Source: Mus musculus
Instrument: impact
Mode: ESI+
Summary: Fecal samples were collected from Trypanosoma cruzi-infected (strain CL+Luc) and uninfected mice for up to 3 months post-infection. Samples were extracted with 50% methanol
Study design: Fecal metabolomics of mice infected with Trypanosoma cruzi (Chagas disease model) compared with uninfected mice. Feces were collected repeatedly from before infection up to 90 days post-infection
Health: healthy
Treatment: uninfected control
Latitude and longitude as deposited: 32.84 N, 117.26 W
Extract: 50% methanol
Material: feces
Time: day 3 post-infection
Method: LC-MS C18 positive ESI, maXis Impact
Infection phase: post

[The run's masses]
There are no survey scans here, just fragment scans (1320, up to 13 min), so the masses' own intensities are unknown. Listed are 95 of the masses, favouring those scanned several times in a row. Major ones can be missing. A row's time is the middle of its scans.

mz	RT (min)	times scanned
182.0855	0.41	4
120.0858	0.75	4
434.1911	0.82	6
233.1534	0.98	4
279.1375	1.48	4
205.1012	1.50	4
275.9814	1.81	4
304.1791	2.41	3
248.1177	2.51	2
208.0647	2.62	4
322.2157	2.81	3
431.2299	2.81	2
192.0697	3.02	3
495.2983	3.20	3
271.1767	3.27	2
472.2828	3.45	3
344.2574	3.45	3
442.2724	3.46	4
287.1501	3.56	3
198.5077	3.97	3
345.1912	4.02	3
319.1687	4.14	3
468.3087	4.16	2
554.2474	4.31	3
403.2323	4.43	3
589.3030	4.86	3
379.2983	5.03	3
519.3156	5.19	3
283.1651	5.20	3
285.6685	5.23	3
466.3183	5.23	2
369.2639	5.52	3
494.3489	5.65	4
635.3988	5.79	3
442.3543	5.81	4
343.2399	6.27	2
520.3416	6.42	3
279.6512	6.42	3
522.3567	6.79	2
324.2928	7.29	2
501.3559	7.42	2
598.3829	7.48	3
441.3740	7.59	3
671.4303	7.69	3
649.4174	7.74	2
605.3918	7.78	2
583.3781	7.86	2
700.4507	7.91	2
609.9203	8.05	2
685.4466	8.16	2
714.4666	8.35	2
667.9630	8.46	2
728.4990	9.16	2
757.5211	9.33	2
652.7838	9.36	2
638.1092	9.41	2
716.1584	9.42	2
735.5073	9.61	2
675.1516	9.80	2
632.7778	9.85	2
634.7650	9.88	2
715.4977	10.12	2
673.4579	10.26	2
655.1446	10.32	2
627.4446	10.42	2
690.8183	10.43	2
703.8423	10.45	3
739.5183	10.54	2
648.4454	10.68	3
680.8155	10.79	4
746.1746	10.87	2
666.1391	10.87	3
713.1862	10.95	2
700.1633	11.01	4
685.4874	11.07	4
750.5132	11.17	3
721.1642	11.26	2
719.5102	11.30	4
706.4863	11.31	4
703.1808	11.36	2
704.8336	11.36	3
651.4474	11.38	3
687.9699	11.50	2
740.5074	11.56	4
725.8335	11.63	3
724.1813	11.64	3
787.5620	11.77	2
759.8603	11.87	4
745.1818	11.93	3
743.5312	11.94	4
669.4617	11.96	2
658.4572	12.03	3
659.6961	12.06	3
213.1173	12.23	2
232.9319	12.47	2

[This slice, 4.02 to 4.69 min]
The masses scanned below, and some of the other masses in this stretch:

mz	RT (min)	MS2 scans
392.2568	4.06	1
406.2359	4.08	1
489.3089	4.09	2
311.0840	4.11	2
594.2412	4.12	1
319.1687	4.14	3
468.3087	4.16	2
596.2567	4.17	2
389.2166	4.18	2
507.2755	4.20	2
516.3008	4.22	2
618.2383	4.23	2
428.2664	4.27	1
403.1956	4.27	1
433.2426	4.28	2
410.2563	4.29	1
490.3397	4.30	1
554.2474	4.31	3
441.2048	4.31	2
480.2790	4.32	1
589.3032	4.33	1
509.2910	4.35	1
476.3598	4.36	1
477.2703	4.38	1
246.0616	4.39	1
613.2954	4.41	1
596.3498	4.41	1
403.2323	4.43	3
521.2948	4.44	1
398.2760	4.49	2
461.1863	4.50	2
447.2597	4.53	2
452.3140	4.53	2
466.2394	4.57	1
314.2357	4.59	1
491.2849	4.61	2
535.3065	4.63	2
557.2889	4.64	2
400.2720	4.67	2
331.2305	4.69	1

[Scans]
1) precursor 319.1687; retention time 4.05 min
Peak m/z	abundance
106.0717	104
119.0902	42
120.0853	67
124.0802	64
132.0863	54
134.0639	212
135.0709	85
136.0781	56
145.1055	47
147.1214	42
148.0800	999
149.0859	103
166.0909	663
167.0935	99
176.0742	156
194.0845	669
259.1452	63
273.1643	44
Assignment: The ion is C17H23N2O4+. This scan alone may not settle the call. Some main peaks are unassigned, so the spectrum may be mixed.

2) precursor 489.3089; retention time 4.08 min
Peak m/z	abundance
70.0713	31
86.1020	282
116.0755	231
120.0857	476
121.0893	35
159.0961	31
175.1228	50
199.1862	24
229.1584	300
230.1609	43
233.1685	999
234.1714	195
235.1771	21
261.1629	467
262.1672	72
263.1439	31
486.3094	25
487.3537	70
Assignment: C26H41N4O5+; most likely C26H40N4O5 as [M+H]+. No structure assigned. Some main peaks are unassigned, so the spectrum may be mixed.

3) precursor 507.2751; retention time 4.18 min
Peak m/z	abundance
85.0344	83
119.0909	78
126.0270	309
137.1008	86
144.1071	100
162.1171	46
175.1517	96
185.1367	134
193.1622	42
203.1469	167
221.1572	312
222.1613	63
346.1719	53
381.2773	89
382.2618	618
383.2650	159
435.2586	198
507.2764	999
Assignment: Best ion formula, uncertain: C23H43N2O8S+.
Assigned peaks: 507.2764 C23H43N2O8S+ (precursor); 435.2586 C20H39N2O6S+; 346.1719 C16H28NO5S+; 221.1572 C11H25O2S+; 203.1469 C11H23OS+; 185.1367 C11H21S+; 119.0909 C6H15S+

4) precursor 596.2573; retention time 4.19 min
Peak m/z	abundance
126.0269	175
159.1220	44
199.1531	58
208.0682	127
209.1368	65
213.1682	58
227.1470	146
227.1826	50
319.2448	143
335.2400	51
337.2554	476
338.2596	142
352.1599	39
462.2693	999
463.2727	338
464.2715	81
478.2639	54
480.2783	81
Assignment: [M+H]+ of C26H45NO10S2; a weak lead is 3-Sulfocholyltaurine, CC(CCC(=O)NCCS(=O)(=O)O)C1CCC2C3C(O)CC4CC(OS(=O)(=O)O)CCC4(C)C3CC(O)C12C or something close to it.
Candidates for C26H45NO10S2 [M+H]+, with the chance of each: 3-Sulfocholyltaurine, CC(CCC(=O)NCCS(=O)(=O)O)C1CCC2C3C(O)CC4CC(OS(=O)(=O)O)CCC4(C)C3CC(O)C12C: 0.40; CC(CCC(=O)NCCS(=O)(=O)O)C1CCC2C3C(OS(=O)(=O)O)CC4CC(O)CCC4(C)C3CC(O)C12C: 0.13; CC(CCC(=O)NCCS(=O)(=O)O)C1CCC2C3C(OS(=O)(=O)O)C(O)C4CC(O)CCC4(C)C3CCC12C: 0.06; something else: 0.41
Assigned peaks: 227.1470 C13H23OS+; 213.1682 C13H25S+; 209.1368 C13H21S+; 199.1531 C12H23S+; 159.1220 C9H19S+

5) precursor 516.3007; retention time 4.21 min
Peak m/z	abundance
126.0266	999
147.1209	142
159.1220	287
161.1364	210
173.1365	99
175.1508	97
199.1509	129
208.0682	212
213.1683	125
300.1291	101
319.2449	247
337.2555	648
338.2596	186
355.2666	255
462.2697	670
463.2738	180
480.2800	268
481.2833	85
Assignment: The ion is C26H46NO7S+. Likely class: Steroids and steroid derivatives.
Assigned peaks: 480.2800 C26H42NO5S+; 462.2697 C26H40NO4S+; 300.1291 C14H22NO4S+; 213.1683 C13H25S+; 173.1365 C10H21S+; 161.1364 C9H21S+; 159.1220 C9H19S+; 147.1209 C8H19S+

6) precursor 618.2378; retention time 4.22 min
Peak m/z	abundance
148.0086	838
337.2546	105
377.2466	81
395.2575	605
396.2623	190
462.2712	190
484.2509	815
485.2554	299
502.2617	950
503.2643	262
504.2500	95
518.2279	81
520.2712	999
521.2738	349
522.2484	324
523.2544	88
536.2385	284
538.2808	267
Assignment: Appears at about the same time as scan 4, and together they fit one molecule, C26H45NO10S2, as [M+H]+ there and [M+Na]+ here. [M+Na]+ of C26H45NO10S2; a weak lead is 3-Sulfocholyltaurine, CC(CCC(=O)NCCS(=O)(=O)O)C1CCC2C3C(O)CC4CC(OS(=O)(=O)O)CCC4(C)C3CC(O)C12C or something close to it. Likely class: Steroids and steroid derivatives.
Candidates for C26H45NO10S2 [M+Na]+, with the chance of each: 3-Sulfocholyltaurine, CC(CCC(=O)NCCS(=O)(=O)O)C1CCC2C3C(O)CC4CC(OS(=O)(=O)O)CCC4(C)C3CC(O)C12C: 0.13; CC(CCC(=O)NCCS(=O)(=O)O)C1CCC2C3C(OS(=O)(=O)O)CC4CC(O)CCC4(C)C3CC(O)C12C: 0.09; CC(CCC(=O)NCCS(=O)(=O)O)C1CCC2C3C(OS(=O)(=O)O)C(O)C4CC(O)CCC4(C)C3CCC12C: 0.07; something else: 0.71
Assigned peaks: 538.2808 C26H45NNaO7S+; 520.2712 C26H43NNaO6S+; 148.0086 C4H6NO3S+

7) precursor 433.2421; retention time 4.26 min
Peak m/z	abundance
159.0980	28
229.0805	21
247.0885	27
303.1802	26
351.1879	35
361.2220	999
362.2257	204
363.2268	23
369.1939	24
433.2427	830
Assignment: C19H38NaO9+; most likely C19H38O9 as [M+Na]+. No structure assigned. Likely class: Carboxylic acids and derivatives.
Candidates for C19H38O9 [M+Na]+, with the chance of each: CCCCOCCOCCOCCOCCOCCOCCOCCC(=O)O: 0.23; something else: 0.77

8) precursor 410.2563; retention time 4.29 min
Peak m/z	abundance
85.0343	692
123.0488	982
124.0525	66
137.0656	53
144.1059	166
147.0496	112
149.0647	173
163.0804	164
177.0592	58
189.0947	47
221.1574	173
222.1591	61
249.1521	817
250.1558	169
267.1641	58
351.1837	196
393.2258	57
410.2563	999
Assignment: Best ion formula, uncertain: C22H36NO6+. Some main peaks are unassigned, so the spectrum may be mixed.

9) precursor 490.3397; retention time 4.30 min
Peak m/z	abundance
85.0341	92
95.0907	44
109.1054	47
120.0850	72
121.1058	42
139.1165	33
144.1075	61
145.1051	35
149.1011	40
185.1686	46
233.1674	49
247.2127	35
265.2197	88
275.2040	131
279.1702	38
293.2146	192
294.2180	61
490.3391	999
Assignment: Unassigned.

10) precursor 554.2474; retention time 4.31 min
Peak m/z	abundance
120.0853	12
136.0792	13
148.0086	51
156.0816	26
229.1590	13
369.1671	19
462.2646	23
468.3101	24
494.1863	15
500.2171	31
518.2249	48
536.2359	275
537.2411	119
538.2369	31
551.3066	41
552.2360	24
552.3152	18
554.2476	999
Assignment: Neutral losses: H2O to 536.2359, 2 H2O to 518.2249, 3 H2O to 500.2171.

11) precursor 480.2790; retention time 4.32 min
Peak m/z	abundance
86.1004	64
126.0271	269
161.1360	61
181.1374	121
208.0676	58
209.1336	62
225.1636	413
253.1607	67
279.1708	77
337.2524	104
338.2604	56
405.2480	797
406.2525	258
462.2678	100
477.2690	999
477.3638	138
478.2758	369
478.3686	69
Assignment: The ion is C26H42NO5S+. This scan alone may not settle the call. Some main peaks are unassigned, so the spectrum may be mixed.

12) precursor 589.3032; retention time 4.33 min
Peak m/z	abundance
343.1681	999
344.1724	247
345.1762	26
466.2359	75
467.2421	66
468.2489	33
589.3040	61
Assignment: Tentatively C=CC1=C(C)C(CC2=NC(=Cc3[nH]c(CC4NC(=O)C(C)=C4CC)c(C)c3CCC(=O)O)C(CCC(=O)O)=C2C)NC1=O (C33H40N4O6, [M+H]+).
Candidates for C33H40N4O6 [M+H]+, with the chance of each: C=CC1=C(C)C(CC2=NC(=Cc3[nH]c(CC4NC(=O)C(C)=C4CC)c(C)c3CCC(=O)O)C(CCC(=O)O)=C2C)NC1=O: 0.55; something else: 0.45
Assigned peaks: 589.3040 C33H41N4O6+ (precursor); 467.2421 C28H35O6+; 466.2359 C26H32N3O5+

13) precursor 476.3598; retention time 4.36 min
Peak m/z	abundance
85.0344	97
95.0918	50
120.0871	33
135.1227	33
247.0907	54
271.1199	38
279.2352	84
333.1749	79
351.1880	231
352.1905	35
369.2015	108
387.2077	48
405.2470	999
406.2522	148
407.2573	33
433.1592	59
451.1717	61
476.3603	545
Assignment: Best ion formula, uncertain: C25H50NO7+. Some main peaks are unassigned, so the spectrum may be mixed.

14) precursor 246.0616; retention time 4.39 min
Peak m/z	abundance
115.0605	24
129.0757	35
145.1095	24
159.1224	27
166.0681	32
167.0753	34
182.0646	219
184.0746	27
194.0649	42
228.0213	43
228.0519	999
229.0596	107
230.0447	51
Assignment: Best ion formula, uncertain: C13H12NO2S+. This scan alone may not settle the call.

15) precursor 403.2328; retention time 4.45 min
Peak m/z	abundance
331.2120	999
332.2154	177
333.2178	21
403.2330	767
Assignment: C18H36NaO8+; most likely C18H36O8 as [M+Na]+. No structure assigned.

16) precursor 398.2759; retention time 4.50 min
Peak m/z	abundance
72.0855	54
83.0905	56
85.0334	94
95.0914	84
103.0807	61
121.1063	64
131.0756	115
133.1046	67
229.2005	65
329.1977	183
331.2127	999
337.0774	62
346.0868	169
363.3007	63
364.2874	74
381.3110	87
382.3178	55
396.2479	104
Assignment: Elutes with scan 15, and together they fit one molecule, C18H36O8, as [M+Na]+ there and [M+NH4]+ here. So this ion is probably C18H40NO8+.
Assigned peaks: 331.2127 C17H31O6+

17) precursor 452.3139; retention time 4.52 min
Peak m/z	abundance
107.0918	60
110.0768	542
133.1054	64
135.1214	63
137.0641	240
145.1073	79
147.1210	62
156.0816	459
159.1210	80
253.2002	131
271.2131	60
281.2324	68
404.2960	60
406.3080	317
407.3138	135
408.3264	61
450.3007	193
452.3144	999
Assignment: Best ion formula, uncertain: C24H42N3O5+.

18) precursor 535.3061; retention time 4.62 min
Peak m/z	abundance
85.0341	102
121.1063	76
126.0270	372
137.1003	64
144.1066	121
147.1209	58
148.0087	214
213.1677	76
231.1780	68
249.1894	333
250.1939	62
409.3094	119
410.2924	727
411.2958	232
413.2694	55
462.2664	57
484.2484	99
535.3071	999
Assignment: Best ion formula, uncertain: C25H47N2O8S+.
Candidates for C25H46N2O8S [M+H]+, with the chance of each: C[N+](C)(C)CC(CC(=O)[O-])OC(=O)CCCCCCCC=CCCCCCC(=O)NCCS(=O)(=O)O (in silico): 0.22; something else: 0.78
Assigned peaks: 249.1894 C13H29O2S+; 231.1780 C13H27OS+; 213.1677 C13H25S+; 148.0087 C4H6NO3S+; 147.1209 C8H19S+

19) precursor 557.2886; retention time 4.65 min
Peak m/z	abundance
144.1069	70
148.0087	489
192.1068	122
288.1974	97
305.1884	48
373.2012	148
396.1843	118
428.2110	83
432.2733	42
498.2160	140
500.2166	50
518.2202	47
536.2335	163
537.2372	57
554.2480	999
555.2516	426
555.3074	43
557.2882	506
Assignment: Best ion formula, uncertain: C25H46N2NaO8S+. Another ion of the same compound would help confirm this.

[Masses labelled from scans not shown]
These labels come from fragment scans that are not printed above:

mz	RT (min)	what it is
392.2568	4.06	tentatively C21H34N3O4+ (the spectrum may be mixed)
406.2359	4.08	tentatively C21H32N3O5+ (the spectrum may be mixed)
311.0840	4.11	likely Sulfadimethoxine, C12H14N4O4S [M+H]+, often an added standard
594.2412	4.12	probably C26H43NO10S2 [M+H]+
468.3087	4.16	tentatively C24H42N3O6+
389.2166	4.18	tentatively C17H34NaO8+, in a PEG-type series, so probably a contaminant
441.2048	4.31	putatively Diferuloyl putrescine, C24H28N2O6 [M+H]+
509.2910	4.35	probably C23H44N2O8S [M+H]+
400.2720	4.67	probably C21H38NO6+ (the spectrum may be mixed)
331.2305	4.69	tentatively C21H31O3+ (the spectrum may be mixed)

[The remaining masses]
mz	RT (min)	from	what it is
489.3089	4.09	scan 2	probably C26H40N4O5 [M+H]+ (the spectrum may be mixed)
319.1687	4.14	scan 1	probably C17H23N2O4+ (the spectrum may be mixed)
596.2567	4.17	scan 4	tentatively 3-Sulfocholyltaurine or an isomer, C26H45NO10S2 [M+H]+
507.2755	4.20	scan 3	tentatively C23H43N2O8S+
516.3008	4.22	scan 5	C26H46NO7S+
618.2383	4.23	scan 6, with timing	probably [M+Na]+ of the molecule that gives 596.2567 (tentatively 3-Sulfocholyltaurine or an isomer)
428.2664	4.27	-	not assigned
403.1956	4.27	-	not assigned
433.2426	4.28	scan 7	probably C19H38O9 [M+Na]+, in a PEG-type series, so probably a contaminant
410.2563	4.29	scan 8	tentatively C22H36NO6+ (the spectrum may be mixed)
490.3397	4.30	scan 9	not assigned
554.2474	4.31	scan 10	not assigned
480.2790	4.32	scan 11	probably C26H42NO5S+ (the spectrum may be mixed)
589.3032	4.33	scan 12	tentatively C=CC1=C(C)C(CC2=NC(=Cc3[nH]c(CC4NC(=O)C(C)=C4CC)c(C)c3CCC(=O)O)C(CCC(=O)O)=C2C)NC1=O, C33H40N4O6 [M+H]+
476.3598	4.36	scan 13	tentatively C25H50NO7+ (the spectrum may be mixed)
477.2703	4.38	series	probably a PEG-type polymer or detergent, in a series 44.026 Da apart in neutral mass
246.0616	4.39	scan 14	tentatively C13H12NO2S+
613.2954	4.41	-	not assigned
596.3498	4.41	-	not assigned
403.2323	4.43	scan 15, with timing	probably [M+Na]+ of the molecule that gives 398.2760 (C18H36O8)
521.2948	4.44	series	probably a PEG-type polymer or detergent, in a series 44.026 Da apart in neutral mass
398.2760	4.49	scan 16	probably C18H36O8 [M+NH4]+
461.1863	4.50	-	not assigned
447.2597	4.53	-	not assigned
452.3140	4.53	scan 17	tentatively C24H42N3O5+
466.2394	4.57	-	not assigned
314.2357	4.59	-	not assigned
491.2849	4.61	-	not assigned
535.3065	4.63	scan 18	tentatively C25H47N2O8S+
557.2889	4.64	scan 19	tentatively C25H46N2NaO8S+

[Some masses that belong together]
- At 4.17 min, 2 masses probably come from one molecule, tentatively 3-Sulfocholyltaurine or an isomer (C26H45NO10S2): 596.2567 [M+H]+ and 618.2383 [M+Na]+.
- At 4.49 min, 2 masses probably come from one molecule, C18H36O8: 398.2760 [M+NH4]+ and 403.2323 [M+Na]+.